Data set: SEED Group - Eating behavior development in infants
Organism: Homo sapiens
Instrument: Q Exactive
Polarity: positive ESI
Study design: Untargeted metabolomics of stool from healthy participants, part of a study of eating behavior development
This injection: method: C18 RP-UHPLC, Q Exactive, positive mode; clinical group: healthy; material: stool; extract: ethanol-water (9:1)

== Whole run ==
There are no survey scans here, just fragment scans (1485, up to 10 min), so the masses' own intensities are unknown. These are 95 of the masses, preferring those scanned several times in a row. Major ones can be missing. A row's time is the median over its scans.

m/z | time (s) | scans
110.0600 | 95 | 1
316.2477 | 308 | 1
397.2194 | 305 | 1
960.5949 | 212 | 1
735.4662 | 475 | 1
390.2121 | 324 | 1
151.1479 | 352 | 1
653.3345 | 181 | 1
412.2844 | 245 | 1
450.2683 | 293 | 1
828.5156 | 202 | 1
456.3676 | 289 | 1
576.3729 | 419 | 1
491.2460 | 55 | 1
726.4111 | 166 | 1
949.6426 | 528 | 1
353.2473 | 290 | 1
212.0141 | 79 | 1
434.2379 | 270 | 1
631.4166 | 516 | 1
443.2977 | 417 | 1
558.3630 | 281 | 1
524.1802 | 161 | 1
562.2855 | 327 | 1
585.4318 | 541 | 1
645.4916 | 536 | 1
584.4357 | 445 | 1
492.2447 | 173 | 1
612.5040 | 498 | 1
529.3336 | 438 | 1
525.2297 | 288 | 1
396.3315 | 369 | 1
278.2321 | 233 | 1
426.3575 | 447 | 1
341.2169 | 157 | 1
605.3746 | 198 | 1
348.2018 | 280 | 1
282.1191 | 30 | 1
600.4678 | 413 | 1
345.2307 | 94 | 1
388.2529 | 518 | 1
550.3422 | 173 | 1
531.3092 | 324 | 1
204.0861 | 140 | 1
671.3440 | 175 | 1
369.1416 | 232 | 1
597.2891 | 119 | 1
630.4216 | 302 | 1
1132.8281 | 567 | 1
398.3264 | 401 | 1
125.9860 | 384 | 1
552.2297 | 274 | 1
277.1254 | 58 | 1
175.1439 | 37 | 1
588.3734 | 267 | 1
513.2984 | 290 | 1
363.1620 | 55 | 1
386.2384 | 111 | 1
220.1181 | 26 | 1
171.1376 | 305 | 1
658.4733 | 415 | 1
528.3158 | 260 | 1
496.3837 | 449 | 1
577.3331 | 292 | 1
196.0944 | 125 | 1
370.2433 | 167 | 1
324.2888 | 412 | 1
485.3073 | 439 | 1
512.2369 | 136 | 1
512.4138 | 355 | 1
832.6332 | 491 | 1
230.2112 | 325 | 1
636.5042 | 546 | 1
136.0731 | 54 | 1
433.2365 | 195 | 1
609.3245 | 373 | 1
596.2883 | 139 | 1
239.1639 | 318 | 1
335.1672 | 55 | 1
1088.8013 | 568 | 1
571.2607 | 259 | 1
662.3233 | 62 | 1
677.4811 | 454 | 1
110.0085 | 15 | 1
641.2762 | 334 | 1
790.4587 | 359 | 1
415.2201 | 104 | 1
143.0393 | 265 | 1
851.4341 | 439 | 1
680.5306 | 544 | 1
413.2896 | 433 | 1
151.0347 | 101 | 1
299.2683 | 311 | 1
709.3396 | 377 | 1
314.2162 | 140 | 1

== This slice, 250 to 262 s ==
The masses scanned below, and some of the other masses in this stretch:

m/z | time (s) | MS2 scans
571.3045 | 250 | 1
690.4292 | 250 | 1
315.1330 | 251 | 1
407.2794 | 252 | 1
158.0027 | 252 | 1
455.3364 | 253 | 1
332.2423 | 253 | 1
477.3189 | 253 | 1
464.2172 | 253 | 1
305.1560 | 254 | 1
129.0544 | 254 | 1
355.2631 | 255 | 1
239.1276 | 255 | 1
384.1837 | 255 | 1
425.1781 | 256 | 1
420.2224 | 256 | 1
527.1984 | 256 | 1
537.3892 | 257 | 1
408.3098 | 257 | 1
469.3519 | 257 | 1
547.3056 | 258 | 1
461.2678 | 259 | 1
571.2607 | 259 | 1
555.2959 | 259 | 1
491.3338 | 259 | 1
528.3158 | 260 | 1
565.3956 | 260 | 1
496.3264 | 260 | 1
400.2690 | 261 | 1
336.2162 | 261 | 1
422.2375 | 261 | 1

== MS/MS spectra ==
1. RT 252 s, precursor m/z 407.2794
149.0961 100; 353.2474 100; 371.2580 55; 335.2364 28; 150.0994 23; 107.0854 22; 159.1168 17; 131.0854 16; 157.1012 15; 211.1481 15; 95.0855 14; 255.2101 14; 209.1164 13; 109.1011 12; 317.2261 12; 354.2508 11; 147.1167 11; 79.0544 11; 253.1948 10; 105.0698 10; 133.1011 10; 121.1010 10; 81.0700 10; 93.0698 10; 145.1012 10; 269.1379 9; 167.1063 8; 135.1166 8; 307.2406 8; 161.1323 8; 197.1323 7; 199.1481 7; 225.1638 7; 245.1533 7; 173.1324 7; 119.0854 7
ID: Fragments: 371.2580 C24H35O3+, 353.2474 C24H33O2+, 149.0961 C10H13O+. Ion C24H39O5+, likely [M+H]+ of C24H38O5; structure open. Estimated probability 0.98. Likely class: Steroids and steroid derivatives.
Chance of each structure for C24H38O5 [M+H]+: 3-alpha-7-beta-12-keto, CC(CCC(=O)O)C1CCC2C3C(O)CC4CC(O)CCC4(C)C3CC(=O)C12C (8%); 3alpha,12beta-Dihydroxy-11-oxo-5beta-cholan-24-oic Acid, CC(CCC(=O)O)C1CCC2C3CCC4CC(O)CCC4(C)C3C(=O)C(O)C12C (6%); CC(CCC(=O)O)C1CC(=O)C2C3CCC4CC(O)CCC4(C)C3CC(O)C12C (3%); other (83%)

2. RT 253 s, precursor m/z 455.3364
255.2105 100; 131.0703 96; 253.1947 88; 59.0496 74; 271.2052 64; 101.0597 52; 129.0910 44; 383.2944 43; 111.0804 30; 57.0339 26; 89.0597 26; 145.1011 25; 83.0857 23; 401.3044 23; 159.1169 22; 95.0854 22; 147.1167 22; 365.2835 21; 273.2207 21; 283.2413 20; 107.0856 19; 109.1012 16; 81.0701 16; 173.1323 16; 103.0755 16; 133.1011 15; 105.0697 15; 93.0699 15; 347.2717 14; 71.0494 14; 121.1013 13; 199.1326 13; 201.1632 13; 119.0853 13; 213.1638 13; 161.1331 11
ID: Candidate ion formulas, none certain: C26H47O6+, score 0.24. Mass differences fit 3 H2O to 401.3044. By mass alone: 131.0703 C6H11O3+, 129.0910 C7H13O2+, 111.0804 C7H11O+, 101.0597 C5H9O2+, 59.0496 C3H7O+.

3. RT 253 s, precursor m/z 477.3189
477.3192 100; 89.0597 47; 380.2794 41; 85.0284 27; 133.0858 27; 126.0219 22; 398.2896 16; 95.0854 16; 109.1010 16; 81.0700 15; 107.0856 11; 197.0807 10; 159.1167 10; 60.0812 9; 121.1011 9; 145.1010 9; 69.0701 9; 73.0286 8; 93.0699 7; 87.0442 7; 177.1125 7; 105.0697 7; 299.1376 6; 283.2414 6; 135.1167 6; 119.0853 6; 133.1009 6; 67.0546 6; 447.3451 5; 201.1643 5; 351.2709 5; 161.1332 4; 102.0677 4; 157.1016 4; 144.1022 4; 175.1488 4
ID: By mass alone: 109.1010 C8H13+, 95.0854 C7H11+, 89.0597 C4H9O2+, 85.0284 C4H5O2+, 81.0700 C6H9+. Often a marker: 89.0597 (polyethylene glycol unit), 85.0284 (the acylcarnitine marker); isomers are possible.

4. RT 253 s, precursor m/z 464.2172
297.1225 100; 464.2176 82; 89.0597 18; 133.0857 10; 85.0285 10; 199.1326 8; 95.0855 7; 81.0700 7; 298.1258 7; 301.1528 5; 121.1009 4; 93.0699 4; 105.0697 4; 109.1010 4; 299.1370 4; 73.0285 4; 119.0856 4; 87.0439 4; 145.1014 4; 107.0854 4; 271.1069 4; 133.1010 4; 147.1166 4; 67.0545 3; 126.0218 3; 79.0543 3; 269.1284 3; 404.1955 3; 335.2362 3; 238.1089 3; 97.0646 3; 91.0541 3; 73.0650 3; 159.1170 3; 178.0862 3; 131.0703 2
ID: Fragments: 297.1225 C17H17N2O3+, 199.1326 C11H19O3+, 85.0285 C4H5O2+. Ion formula probably C26H30N3O5+. Estimated probability 0.70.

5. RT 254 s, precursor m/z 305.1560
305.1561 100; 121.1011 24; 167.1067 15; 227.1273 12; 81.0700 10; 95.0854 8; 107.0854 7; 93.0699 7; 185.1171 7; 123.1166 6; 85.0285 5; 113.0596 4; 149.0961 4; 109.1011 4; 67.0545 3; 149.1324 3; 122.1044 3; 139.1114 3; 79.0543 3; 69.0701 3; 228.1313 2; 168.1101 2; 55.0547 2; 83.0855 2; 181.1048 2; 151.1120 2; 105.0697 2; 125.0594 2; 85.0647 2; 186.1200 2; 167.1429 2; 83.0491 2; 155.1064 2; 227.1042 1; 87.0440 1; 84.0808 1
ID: Likely Hexaethylene glycol, OCCOCCOCCOCCOCCOCCO or a close isomer (C12H26O7, [M+Na]+). This ion alone may not settle the call. Estimated probability 0.75.

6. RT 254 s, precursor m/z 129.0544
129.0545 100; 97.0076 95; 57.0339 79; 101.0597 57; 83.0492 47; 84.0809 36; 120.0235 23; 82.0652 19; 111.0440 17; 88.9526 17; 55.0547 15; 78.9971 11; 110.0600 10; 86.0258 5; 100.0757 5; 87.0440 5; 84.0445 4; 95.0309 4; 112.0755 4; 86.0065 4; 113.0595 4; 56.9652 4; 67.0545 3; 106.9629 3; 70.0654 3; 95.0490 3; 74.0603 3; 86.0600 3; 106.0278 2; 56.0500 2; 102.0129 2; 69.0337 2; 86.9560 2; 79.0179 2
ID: Mass differences fit H2O to 111.0440, CO to 101.0597, CH2O2 to 83.0492, C2H2O3 to 55.0547. By mass alone: 111.0440 C6H7O2+, 101.0597 C5H9O2+, 83.0492 C5H7O+, 57.0339 C3H5O+, 55.0547 C4H7+.

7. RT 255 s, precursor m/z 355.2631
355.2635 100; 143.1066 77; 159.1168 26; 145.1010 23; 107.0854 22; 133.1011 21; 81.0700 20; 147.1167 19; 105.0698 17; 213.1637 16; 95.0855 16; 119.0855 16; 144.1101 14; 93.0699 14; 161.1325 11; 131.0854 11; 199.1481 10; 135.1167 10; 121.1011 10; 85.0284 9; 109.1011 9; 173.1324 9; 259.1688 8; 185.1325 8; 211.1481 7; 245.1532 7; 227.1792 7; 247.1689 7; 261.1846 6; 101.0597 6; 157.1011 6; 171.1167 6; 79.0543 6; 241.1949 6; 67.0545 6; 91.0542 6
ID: Ion formula probably C24H35O2+. Estimated probability 0.80.

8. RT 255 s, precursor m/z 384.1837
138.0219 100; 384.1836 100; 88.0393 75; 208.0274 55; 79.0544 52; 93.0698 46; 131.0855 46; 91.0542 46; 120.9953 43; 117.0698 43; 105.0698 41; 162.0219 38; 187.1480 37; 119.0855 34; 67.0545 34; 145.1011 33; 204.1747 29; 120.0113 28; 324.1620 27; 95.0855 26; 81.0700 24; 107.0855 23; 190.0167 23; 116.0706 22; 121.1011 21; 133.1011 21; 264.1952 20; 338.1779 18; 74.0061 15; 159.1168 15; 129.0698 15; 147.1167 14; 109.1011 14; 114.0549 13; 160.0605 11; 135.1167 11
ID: Ion formula probably C19H30NO5S+. Estimated probability 0.79.
Chance of each structure for C19H29NO5S [M+H]+: CC12CCC3C(C(O)C=C4CC(OS(N)(=O)=O)CCC43C)C1CCC2=O (14%); other (86%)

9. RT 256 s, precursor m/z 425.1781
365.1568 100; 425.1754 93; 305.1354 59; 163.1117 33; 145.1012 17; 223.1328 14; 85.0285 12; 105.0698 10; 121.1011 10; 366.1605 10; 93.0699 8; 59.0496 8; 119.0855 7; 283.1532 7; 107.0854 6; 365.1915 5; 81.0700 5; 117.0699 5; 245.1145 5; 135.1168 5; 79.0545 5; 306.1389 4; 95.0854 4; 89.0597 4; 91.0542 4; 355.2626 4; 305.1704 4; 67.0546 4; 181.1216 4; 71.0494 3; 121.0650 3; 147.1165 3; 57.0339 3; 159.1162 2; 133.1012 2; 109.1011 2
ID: Candidate ion formulas, none certain: C19H30NaO9+, score 0.25. Mass differences fit C2H4O2 to 365.1568. By mass alone: 163.1117 C11H15O+, 145.1012 C11H13+, 121.1011 C9H13+, 105.0698 C8H9+, 85.0285 C4H5O2+.

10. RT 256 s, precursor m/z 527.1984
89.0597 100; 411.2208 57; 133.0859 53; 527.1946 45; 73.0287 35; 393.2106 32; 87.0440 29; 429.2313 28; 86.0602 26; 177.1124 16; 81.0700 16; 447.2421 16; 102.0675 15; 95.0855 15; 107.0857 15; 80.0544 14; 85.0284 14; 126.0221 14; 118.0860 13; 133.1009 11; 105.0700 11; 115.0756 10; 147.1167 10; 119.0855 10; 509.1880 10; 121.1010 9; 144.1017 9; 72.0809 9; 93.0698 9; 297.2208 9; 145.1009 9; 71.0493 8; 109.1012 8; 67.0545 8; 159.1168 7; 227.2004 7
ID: Mass differences fit SO3 to 447.2421. By mass alone: 89.0597 C4H9O2+, 87.0440 C4H7O2+, 86.0602 C4H8NO+, 81.0700 C6H9+, 73.0287 C3H5O2+. Often a marker: 89.0597 (polyethylene glycol unit); isomers are possible.

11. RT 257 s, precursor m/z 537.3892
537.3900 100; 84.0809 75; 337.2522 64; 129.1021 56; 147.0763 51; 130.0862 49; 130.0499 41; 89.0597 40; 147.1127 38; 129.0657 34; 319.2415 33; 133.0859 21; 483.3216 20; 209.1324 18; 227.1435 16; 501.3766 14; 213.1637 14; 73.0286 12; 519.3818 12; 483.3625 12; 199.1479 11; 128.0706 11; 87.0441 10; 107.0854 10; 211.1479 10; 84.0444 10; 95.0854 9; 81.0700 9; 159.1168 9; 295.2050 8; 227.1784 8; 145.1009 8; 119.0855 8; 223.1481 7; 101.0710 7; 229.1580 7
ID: Peaks explained: 129.1021 C6H13N2O+, 84.0809 C5H10N+. Level 3: C30H52N2O6 | [M+H]+ | Lys-CA or isomer | CC(CCC(=O)NC(CCCCN)C(=O)O)C1CCC2C3C(O)CC4CC(O)CCC4(C)C3CC(O)C12C

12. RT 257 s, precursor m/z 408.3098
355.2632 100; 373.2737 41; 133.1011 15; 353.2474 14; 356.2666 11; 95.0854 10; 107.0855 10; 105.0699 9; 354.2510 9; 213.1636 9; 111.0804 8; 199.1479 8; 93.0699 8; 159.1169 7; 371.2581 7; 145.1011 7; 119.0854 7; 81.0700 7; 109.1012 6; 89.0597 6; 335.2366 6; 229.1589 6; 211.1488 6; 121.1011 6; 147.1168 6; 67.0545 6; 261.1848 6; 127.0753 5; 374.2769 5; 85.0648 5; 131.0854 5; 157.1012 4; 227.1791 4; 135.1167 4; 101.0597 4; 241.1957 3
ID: Ion formula C24H42NO4+; adduct and structure open. Estimated probability 1.00. Likely class: Steroids and steroid derivatives.
Chance of each structure for C24H38O4 [M+NH4]+: Apocholic acid, CC(CCC(=O)O)C1CCC2=C3CCC4CC(O)CCC4(C)C3CC(O)C21C (37%); 7alpha-hydroxy-3-oxo-5beta-cholan-24-oate, CC(CCC(=O)O)C1CCC2C3C(O)CC4CC(=O)CCC4(C)C3CCC12C (7%); other (56%)

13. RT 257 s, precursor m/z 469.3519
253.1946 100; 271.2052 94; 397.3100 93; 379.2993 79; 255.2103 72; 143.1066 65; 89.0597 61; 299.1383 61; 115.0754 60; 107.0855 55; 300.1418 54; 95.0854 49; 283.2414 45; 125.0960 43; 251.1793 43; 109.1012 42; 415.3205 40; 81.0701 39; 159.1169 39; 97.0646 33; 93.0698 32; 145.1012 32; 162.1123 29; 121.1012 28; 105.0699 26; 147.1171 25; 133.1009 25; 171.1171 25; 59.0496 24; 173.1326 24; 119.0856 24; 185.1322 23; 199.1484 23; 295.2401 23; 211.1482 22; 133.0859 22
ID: Ion C27H49O6+, likely [M+H]+ of C27H48O6; structure open. Estimated probability 0.98. Likely class: Steroids and steroid derivatives.

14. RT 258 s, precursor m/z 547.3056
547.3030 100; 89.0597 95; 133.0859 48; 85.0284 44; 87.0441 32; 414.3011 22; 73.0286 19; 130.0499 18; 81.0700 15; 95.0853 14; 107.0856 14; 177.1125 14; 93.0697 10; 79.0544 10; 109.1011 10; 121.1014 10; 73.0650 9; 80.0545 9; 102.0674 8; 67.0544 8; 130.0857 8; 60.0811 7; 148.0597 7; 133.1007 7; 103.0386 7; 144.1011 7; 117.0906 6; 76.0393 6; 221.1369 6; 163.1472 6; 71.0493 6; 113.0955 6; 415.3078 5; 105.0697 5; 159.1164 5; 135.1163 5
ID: By mass alone: 130.0499 C5H8NO3+, 89.0597 C4H9O2+, 87.0441 C4H7O2+, 85.0284 C4H5O2+, 73.0286 C3H5O2+. Often a marker: 89.0597 (polyethylene glycol unit), 85.0284 (the acylcarnitine marker); isomers are possible.

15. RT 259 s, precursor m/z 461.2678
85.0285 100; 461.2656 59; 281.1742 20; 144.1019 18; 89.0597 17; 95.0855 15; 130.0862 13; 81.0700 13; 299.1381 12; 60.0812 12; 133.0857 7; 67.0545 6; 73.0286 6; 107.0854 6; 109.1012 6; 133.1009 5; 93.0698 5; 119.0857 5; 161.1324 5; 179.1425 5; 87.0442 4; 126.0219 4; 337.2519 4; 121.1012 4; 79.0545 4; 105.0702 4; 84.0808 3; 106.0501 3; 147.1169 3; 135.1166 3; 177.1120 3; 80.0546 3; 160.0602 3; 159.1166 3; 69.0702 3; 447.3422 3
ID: Candidate ion formulas, none certain: C22H41N2O6S+, score 0.24. By mass alone: 144.1019 C7H14NO2+, 130.0862 C6H12NO2+, 95.0855 C7H11+, 89.0597 C4H9O2+, 85.0285 C4H5O2+. Often a marker: 89.0597 (polyethylene glycol unit), 85.0285 (the acylcarnitine marker); isomers are possible.

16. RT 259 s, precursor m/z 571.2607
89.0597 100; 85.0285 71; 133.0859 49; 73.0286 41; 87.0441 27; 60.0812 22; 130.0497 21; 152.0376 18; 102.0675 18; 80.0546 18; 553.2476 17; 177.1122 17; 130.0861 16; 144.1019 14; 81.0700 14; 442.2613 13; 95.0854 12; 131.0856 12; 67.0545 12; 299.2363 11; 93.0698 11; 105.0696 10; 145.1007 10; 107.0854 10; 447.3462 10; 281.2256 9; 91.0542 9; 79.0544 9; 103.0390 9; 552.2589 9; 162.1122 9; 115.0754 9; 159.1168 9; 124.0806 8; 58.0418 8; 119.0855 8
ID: Candidate ion formulas, none certain: C25H39N4O11+, score 0.28. By mass alone: 89.0597 C4H9O2+, 87.0441 C4H7O2+, 85.0285 C4H5O2+, 73.0286 C3H5O2+, 60.0812 C3H10N+. Often a marker: 89.0597 (polyethylene glycol unit), 85.0285 (the acylcarnitine marker); isomers are possible.

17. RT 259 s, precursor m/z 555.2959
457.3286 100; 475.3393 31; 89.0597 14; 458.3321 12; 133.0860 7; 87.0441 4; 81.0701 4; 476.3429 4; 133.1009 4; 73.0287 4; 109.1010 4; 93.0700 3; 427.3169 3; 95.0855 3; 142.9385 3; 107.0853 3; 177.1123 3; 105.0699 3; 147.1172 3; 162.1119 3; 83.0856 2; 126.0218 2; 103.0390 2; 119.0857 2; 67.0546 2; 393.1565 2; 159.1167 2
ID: Ion C27H48NaO8S+, likely [M+Na]+ of C27H48O8S; structure open. Estimated probability 0.95. Likely class: Steroids and steroid derivatives.

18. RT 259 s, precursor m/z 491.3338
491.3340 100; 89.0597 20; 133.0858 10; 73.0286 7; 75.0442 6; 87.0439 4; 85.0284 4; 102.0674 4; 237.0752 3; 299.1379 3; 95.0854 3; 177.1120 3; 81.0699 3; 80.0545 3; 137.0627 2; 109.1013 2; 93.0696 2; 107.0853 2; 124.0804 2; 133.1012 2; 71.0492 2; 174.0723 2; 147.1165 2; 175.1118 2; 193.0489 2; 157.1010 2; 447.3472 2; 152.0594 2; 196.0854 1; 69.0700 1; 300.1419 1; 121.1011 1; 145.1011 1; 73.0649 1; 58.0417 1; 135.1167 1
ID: Appears at about the same time as scan 13, and together they fit one molecule, C27H48O6, as [M+H]+ there and [M+Na]+ here. The ion is then C27H48NaO6+.

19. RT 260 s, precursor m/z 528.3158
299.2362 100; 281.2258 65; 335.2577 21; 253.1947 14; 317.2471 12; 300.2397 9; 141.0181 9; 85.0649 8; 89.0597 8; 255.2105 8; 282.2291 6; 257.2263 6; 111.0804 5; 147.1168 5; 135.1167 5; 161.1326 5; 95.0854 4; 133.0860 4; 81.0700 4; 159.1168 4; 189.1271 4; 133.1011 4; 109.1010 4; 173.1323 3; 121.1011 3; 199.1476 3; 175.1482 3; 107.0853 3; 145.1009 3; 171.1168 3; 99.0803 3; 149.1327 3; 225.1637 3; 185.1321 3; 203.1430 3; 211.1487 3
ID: Ion C27H46NO9+, likely [M+NH4]+ of C27H42O9; structure open. Estimated probability 0.95. Likely class: Steroids and steroid derivatives.

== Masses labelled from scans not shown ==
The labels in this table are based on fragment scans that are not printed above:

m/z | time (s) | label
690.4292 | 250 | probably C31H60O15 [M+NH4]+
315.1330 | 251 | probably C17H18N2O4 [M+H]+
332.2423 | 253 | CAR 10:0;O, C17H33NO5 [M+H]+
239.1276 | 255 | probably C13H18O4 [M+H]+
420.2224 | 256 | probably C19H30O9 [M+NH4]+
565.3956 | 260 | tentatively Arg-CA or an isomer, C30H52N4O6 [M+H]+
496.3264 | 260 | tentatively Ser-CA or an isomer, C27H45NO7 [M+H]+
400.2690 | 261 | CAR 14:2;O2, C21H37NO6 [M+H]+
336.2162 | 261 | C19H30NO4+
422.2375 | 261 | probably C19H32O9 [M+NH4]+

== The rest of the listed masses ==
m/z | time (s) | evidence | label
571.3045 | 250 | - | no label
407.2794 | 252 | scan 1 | probably C24H38O5 [M+H]+
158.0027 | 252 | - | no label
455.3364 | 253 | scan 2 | no label
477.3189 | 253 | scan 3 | no label
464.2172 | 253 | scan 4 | tentatively C26H30N3O5+
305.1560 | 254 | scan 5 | likely Hexaethylene glycol or an isomer, C12H26O7 [M+Na]+, usually a lab contaminant
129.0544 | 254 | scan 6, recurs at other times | no label (perhaps background, or a peak's tail)
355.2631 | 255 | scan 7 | tentatively C24H35O2+
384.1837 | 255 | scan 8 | tentatively C19H30NO5S+
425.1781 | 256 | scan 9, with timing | probably [M+Na]+ of the molecule that gives 420.2224 (C19H30O9)
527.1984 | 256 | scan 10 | no label
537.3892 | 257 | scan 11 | tentatively Lys-CA or an isomer, C30H52N2O6 [M+H]+
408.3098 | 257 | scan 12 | C24H42NO4+
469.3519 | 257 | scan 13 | probably C27H48O6 [M+H]+
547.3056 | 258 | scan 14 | no label
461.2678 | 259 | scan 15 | no label
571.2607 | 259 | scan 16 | no label
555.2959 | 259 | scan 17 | probably C27H48O8S [M+Na]+
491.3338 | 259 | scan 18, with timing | probably [M+Na]+ of the molecule that gives 469.3519 (C27H48O6)
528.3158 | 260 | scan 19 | probably C27H42O9 [M+NH4]+

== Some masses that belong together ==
- At 256 s, 2 masses probably come from one molecule, C19H30O9: 420.2224 [M+NH4]+ and 425.1781 [M+Na]+.
- At 257 s, 2 masses probably come from one molecule, C27H48O6: 469.3519 [M+H]+ and 491.3338 [M+Na]+.